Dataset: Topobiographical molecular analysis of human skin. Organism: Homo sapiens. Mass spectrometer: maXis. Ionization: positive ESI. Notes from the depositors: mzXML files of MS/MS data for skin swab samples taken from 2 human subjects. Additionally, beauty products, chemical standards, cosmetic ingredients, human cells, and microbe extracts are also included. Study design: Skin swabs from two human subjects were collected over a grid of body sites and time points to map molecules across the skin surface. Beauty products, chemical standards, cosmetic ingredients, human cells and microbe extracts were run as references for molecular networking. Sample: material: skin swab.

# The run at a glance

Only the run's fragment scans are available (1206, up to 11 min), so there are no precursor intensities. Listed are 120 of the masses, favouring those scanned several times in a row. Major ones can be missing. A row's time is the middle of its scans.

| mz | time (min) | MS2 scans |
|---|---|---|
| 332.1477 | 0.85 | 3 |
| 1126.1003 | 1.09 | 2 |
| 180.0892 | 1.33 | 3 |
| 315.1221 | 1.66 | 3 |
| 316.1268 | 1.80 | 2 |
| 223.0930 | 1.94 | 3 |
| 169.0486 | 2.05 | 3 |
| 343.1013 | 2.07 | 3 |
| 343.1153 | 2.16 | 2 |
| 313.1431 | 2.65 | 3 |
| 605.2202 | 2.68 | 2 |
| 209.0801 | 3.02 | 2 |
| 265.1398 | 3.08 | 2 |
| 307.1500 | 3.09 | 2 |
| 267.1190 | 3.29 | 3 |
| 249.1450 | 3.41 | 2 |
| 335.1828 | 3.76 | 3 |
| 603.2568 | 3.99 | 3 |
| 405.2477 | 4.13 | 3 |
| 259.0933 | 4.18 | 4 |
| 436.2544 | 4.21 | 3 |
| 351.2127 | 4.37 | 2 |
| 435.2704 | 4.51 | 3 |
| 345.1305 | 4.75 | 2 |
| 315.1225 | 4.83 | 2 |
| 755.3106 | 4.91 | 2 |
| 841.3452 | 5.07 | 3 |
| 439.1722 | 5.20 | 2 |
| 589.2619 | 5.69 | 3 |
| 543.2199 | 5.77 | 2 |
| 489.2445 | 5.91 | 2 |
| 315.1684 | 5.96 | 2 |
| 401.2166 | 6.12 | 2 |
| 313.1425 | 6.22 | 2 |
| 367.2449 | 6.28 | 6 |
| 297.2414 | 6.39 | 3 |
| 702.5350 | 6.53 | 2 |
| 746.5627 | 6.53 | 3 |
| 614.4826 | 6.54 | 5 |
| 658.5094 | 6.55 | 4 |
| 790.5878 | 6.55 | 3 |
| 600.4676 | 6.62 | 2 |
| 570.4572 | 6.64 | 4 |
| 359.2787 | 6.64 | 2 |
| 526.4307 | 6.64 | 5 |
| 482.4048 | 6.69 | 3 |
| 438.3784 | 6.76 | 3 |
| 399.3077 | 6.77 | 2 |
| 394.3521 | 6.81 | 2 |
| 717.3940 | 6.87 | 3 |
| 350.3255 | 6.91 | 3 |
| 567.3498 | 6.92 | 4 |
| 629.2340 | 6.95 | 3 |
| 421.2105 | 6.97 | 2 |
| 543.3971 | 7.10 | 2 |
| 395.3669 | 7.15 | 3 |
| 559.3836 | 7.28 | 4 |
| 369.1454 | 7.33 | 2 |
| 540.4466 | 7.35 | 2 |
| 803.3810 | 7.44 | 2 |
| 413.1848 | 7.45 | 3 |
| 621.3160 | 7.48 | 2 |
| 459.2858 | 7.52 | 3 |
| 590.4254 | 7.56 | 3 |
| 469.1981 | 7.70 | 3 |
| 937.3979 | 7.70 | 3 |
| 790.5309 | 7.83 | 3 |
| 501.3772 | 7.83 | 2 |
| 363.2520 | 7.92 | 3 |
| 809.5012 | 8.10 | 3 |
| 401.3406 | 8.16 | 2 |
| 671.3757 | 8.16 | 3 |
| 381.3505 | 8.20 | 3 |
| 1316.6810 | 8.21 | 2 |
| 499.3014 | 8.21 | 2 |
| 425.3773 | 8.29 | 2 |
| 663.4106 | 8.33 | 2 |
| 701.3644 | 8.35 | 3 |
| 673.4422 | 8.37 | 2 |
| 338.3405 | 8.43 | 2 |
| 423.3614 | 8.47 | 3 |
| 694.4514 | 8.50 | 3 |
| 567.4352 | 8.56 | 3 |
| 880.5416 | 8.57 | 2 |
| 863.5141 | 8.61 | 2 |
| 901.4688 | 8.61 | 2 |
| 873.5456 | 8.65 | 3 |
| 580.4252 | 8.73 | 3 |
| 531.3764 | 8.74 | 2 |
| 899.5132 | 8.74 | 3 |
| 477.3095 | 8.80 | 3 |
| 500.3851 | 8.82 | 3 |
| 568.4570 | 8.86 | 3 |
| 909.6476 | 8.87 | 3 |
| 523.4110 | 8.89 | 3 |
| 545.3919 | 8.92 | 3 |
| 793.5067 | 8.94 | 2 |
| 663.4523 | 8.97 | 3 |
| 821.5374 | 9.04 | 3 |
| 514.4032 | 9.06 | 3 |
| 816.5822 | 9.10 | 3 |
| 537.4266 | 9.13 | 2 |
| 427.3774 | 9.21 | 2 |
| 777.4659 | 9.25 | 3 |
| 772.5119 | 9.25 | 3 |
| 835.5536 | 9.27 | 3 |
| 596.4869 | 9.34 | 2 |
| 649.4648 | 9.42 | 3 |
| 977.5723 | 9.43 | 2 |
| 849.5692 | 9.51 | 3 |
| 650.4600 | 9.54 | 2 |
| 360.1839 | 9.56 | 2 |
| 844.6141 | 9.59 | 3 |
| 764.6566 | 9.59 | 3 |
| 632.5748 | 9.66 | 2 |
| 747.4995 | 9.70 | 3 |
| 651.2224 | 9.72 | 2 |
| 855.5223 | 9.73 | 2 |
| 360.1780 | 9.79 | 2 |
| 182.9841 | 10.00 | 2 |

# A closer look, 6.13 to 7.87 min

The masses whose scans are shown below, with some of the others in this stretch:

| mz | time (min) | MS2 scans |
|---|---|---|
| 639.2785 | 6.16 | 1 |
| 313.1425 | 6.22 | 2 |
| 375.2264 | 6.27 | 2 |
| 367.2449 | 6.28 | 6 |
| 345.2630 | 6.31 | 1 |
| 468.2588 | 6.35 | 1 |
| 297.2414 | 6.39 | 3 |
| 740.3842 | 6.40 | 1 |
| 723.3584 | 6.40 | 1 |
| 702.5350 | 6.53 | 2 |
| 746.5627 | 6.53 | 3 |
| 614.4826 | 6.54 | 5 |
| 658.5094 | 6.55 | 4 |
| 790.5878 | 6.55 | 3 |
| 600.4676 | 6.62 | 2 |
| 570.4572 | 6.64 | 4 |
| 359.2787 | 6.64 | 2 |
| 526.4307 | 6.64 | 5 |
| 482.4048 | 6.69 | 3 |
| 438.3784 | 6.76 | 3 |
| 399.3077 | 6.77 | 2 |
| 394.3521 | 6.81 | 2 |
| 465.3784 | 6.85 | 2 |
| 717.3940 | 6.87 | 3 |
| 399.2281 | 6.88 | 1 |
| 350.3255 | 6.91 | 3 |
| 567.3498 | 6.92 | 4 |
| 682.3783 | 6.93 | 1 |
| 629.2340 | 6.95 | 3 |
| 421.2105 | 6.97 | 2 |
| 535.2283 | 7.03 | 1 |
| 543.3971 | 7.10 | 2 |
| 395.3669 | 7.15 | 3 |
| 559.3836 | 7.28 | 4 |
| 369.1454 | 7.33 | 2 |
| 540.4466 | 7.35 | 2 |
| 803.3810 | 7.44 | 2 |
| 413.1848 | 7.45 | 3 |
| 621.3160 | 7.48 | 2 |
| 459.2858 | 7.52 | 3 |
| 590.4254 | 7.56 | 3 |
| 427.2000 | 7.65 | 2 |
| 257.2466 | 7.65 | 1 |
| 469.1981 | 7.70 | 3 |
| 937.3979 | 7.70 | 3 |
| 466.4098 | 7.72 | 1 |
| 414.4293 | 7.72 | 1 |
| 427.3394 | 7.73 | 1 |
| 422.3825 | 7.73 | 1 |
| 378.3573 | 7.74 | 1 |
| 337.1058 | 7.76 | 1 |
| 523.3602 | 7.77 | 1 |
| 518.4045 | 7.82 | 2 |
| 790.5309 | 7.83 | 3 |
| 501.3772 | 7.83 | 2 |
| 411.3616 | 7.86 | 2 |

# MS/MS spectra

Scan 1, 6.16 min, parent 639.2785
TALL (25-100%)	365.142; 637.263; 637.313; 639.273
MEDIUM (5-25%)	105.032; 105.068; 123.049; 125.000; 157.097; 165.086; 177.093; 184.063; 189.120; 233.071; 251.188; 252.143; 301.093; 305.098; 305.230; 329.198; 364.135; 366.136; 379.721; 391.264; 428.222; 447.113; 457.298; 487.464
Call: Tentative composition C30H48KO12+. This ion alone may not settle the call.

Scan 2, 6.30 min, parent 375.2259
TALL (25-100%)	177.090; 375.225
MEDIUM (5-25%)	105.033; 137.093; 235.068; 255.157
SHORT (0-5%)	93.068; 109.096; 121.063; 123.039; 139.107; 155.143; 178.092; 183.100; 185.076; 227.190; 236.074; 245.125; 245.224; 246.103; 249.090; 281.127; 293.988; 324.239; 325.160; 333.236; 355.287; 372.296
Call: Peaks explained: 235.068 C11H11N2O4+, 177.090 C11H13O2+. Tentative composition C21H31N2O4+.

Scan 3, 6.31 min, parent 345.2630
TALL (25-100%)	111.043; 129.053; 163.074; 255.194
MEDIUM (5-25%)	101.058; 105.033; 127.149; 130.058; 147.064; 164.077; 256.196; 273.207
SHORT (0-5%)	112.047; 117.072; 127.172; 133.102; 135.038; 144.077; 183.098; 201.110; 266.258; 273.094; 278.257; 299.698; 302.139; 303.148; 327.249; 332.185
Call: Tentatively 1-O-decyl 6-O-(2-methoxyethyl) hexanedioate, CCCCCCCCCCOC(=O)CCCCC(=O)OCCOC or a related isomer (C19H36O5, [M+H]+). Likely class: Fatty Acyls.

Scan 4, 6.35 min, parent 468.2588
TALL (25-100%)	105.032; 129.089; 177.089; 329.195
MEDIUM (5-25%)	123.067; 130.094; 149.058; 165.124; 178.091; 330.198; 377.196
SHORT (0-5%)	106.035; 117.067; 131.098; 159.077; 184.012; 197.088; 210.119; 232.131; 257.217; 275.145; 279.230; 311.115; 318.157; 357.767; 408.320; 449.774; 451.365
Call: Neutral losses: C3H9NO2 to 377.196. Tentative composition C24H38NO8+.

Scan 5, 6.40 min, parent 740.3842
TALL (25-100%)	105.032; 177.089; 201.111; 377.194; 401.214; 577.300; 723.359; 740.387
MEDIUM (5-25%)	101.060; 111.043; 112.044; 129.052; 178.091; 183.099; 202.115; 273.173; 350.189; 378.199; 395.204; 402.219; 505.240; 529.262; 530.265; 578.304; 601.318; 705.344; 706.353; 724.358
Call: Neutral losses: NH3 to 723.359, H2O + NH3 to 705.344. Assigned ions: 201.111 C10H17O4+, 177.089 C11H13O2+, 105.032 C7H5O+. Ion C37H58NO14+, likely [M+NH4]+ of C37H54O14; structure open.

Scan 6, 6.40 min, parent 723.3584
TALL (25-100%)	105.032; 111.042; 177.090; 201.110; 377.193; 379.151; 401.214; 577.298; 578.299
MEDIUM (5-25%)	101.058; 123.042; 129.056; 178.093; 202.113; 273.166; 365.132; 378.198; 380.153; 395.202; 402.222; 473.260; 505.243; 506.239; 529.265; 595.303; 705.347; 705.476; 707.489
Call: Comes out with scan 5, and the two masses fit one molecule, C37H54O14, as [M+NH4]+ there and [M+H]+ here. That would make the ion C37H55O14+.

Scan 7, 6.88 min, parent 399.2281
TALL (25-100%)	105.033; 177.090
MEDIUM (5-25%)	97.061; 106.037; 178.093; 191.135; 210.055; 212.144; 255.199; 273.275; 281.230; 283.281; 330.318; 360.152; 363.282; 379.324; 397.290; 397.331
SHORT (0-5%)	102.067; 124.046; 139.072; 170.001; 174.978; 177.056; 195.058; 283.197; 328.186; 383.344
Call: Tentative composition C23H31N2O4+.

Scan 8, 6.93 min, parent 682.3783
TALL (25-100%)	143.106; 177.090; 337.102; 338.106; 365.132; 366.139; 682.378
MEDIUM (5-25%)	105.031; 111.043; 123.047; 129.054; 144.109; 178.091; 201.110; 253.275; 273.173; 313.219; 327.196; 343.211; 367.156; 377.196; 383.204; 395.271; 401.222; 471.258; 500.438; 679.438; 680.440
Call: Tentative composition C35H56NO12+.

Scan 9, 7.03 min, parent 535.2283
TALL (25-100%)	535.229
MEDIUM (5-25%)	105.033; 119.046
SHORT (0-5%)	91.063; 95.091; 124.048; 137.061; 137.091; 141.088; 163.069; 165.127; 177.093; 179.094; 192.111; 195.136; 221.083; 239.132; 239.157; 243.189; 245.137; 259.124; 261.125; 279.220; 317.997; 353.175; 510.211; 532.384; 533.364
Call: Tentative composition C29H36NaO8+. This ion alone may not settle the call.

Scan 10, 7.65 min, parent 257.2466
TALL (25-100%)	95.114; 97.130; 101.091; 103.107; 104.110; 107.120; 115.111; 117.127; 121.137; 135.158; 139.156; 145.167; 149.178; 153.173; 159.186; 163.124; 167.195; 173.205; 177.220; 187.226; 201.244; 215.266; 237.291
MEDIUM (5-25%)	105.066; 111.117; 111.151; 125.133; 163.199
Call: Tentative composition C16H33O2+. A better scan would help confirm this. Some main peaks are unassigned, so the spectrum may be mixed.

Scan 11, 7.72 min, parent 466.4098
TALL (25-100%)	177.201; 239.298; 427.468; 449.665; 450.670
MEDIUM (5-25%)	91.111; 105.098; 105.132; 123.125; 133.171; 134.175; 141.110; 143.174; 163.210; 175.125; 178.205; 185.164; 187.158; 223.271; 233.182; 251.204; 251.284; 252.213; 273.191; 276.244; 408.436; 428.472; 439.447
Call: Tentative composition C25H56NO6+. A better scan would help confirm this. Some main peaks are unassigned, so the spectrum may be mixed.

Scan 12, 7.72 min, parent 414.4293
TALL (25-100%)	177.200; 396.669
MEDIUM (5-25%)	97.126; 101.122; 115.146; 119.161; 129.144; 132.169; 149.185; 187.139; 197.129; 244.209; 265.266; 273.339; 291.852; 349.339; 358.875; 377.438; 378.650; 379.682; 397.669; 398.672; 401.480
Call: Tentative composition C26H56NO2+. A better scan would help confirm this.

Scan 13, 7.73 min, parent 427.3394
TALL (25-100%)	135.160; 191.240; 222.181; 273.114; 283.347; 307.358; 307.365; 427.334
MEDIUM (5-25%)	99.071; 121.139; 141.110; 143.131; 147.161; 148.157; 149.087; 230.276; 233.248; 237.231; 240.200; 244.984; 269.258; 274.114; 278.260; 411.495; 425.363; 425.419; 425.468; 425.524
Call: Tentative composition C23H48NaO5+. This ion alone may not settle the call.

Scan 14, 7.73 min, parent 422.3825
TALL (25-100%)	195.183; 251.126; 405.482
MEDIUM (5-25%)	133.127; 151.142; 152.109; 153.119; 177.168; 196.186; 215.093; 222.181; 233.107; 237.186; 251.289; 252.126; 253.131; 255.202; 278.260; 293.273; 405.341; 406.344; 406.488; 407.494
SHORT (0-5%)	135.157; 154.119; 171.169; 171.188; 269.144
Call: Tentative composition C23H52NO5+. A better scan would help confirm this. Some main peaks are unassigned, so the spectrum may be mixed.

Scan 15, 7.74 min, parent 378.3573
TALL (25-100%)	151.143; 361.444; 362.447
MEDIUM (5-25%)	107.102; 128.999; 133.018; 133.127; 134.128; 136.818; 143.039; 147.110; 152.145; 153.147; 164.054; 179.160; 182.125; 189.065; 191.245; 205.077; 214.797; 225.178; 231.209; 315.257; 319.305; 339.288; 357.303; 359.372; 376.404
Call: Ion formula C21H48NO4+; adduct and structure open. A better scan would help confirm this. Some main peaks are unassigned, so the spectrum may be mixed.

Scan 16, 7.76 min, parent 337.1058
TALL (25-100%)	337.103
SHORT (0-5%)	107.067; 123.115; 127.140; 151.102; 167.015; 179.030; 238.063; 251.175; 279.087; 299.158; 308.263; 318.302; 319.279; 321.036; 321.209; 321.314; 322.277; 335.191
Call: Tentative composition C18H18NaO5+. This ion alone may not settle the call.

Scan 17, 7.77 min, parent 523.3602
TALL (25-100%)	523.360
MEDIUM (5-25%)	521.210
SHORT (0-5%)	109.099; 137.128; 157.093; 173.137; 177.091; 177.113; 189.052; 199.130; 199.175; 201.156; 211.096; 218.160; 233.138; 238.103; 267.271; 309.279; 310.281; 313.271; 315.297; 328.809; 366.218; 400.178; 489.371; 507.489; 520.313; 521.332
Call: Ion formula C28H52NaO7+; adduct and structure open. This ion alone may not settle the call.

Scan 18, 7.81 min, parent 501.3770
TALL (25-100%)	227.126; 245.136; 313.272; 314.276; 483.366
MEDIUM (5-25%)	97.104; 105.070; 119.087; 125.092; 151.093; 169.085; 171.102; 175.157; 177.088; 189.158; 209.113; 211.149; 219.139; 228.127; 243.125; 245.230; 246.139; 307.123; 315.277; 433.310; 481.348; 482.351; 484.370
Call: Neutral losses: H2O to 483.366. Tentative composition C28H53O7+.

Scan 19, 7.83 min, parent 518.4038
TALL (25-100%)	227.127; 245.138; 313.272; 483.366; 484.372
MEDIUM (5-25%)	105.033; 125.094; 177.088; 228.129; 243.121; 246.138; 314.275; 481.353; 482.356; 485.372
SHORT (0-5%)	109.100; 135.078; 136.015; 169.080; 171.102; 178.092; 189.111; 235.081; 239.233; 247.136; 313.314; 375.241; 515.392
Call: Neutral losses: H2O + NH3 to 483.366. Tentative composition C28H56NO7+.

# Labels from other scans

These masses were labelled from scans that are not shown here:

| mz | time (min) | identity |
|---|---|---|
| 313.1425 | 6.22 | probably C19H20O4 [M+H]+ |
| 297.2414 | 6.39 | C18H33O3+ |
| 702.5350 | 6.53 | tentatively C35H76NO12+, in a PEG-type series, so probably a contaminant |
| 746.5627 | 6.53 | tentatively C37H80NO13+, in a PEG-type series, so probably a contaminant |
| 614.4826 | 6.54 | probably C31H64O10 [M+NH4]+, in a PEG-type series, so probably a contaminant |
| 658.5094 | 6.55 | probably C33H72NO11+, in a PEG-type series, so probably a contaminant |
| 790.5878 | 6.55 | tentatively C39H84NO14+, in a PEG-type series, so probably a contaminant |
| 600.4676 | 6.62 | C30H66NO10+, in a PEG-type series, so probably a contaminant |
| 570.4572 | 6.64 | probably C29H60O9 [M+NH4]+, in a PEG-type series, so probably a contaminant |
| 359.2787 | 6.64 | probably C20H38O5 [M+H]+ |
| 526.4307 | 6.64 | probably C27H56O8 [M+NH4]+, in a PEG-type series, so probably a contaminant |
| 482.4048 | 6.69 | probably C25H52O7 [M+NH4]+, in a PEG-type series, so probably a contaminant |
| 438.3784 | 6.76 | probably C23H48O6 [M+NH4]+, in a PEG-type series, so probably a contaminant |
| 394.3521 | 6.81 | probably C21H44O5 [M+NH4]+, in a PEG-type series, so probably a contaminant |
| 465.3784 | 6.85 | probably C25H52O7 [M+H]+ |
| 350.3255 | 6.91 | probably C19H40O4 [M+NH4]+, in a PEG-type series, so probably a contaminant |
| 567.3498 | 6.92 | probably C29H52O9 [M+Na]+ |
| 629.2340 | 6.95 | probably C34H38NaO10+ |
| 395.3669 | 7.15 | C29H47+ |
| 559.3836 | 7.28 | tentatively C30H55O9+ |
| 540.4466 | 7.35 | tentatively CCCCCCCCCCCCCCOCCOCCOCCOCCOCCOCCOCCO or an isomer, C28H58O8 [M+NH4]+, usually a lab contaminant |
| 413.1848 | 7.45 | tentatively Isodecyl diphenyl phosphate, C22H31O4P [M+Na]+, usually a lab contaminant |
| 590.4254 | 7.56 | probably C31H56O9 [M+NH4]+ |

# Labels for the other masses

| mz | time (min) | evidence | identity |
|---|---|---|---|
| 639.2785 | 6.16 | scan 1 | tentatively C30H48KO12+ |
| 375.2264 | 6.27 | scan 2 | tentatively C21H31N2O4+ |
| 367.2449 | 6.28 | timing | probably [M+Na]+ of the molecule that gives 345.2630 (tentatively 1-O-decyl 6-O-(2-methoxyethyl) hexanedioate or an isomer), usually a lab contaminant |
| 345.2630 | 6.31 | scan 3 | tentatively 1-O-decyl 6-O-(2-methoxyethyl) hexanedioate or an isomer, C19H36O5 [M+H]+, usually a lab contaminant |
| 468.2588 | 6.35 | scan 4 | tentatively C24H38NO8+ |
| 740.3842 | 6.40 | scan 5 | probably C37H54O14 [M+NH4]+ |
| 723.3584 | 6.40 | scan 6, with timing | probably [M+H]+ of the molecule that gives 740.3842 (C37H54O14) |
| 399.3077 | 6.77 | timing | probably [M+Na]+ of the molecule that gives 394.3521 (C21H44O5), in a PEG-type series, so probably a contaminant |
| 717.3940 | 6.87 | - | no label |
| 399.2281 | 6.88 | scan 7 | tentatively C23H31N2O4+ |
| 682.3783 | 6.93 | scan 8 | tentatively C35H56NO12+ |
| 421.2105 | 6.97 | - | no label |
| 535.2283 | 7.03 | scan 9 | tentatively C29H36NaO8+ |
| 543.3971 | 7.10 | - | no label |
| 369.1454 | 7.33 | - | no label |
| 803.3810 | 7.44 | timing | probably [2M+Na]+ of the molecule that gives 413.1848 (tentatively Isodecyl diphenyl phosphate), usually a lab contaminant |
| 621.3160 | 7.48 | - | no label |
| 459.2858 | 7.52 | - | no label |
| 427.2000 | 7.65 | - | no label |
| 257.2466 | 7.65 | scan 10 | tentatively C16H33O2+ (the spectrum may be mixed) |
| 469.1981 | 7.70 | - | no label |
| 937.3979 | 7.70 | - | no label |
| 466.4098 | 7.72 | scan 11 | tentatively C25H56NO6+ (the spectrum may be mixed) |
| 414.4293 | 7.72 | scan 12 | tentatively C26H56NO2+ |
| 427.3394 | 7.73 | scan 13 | tentatively C23H48NaO5+ |
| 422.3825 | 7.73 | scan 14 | tentatively C23H52NO5+ (the spectrum may be mixed) |
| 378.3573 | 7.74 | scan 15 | probably C21H48NO4+ (the spectrum may be mixed) |
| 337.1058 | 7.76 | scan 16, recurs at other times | tentatively C18H18NaO5+ (perhaps background, or a peak's tail) |
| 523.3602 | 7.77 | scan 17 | probably C28H52NaO7+ |
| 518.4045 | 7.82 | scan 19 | tentatively C28H56NO7+ |
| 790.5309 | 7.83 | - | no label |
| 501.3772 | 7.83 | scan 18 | tentatively C28H53O7+ |
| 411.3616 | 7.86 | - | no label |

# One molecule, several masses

- At 6.31 min, 2 masses probably come from one molecule, tentatively 1-O-decyl 6-O-(2-methoxyethyl) hexanedioate or an isomer (C19H36O5), usually a lab contaminant: 345.2630 [M+H]+ and 367.2449 [M+Na]+.
- At 6.40 min, 2 masses probably come from one molecule, C37H54O14: 740.3842 [M+NH4]+ and 723.3584 [M+H]+.
- At 6.81 min, 2 masses probably come from one molecule, C21H44O5, in a PEG-type series, so probably a contaminant: 394.3521 [M+NH4]+ and 399.3077 [M+Na]+.
- At 7.45 min, 2 masses probably come from one molecule, tentatively Isodecyl diphenyl phosphate (C22H31O4P), usually a lab contaminant: 413.1848 [M+Na]+ and 803.3810 [2M+Na]+.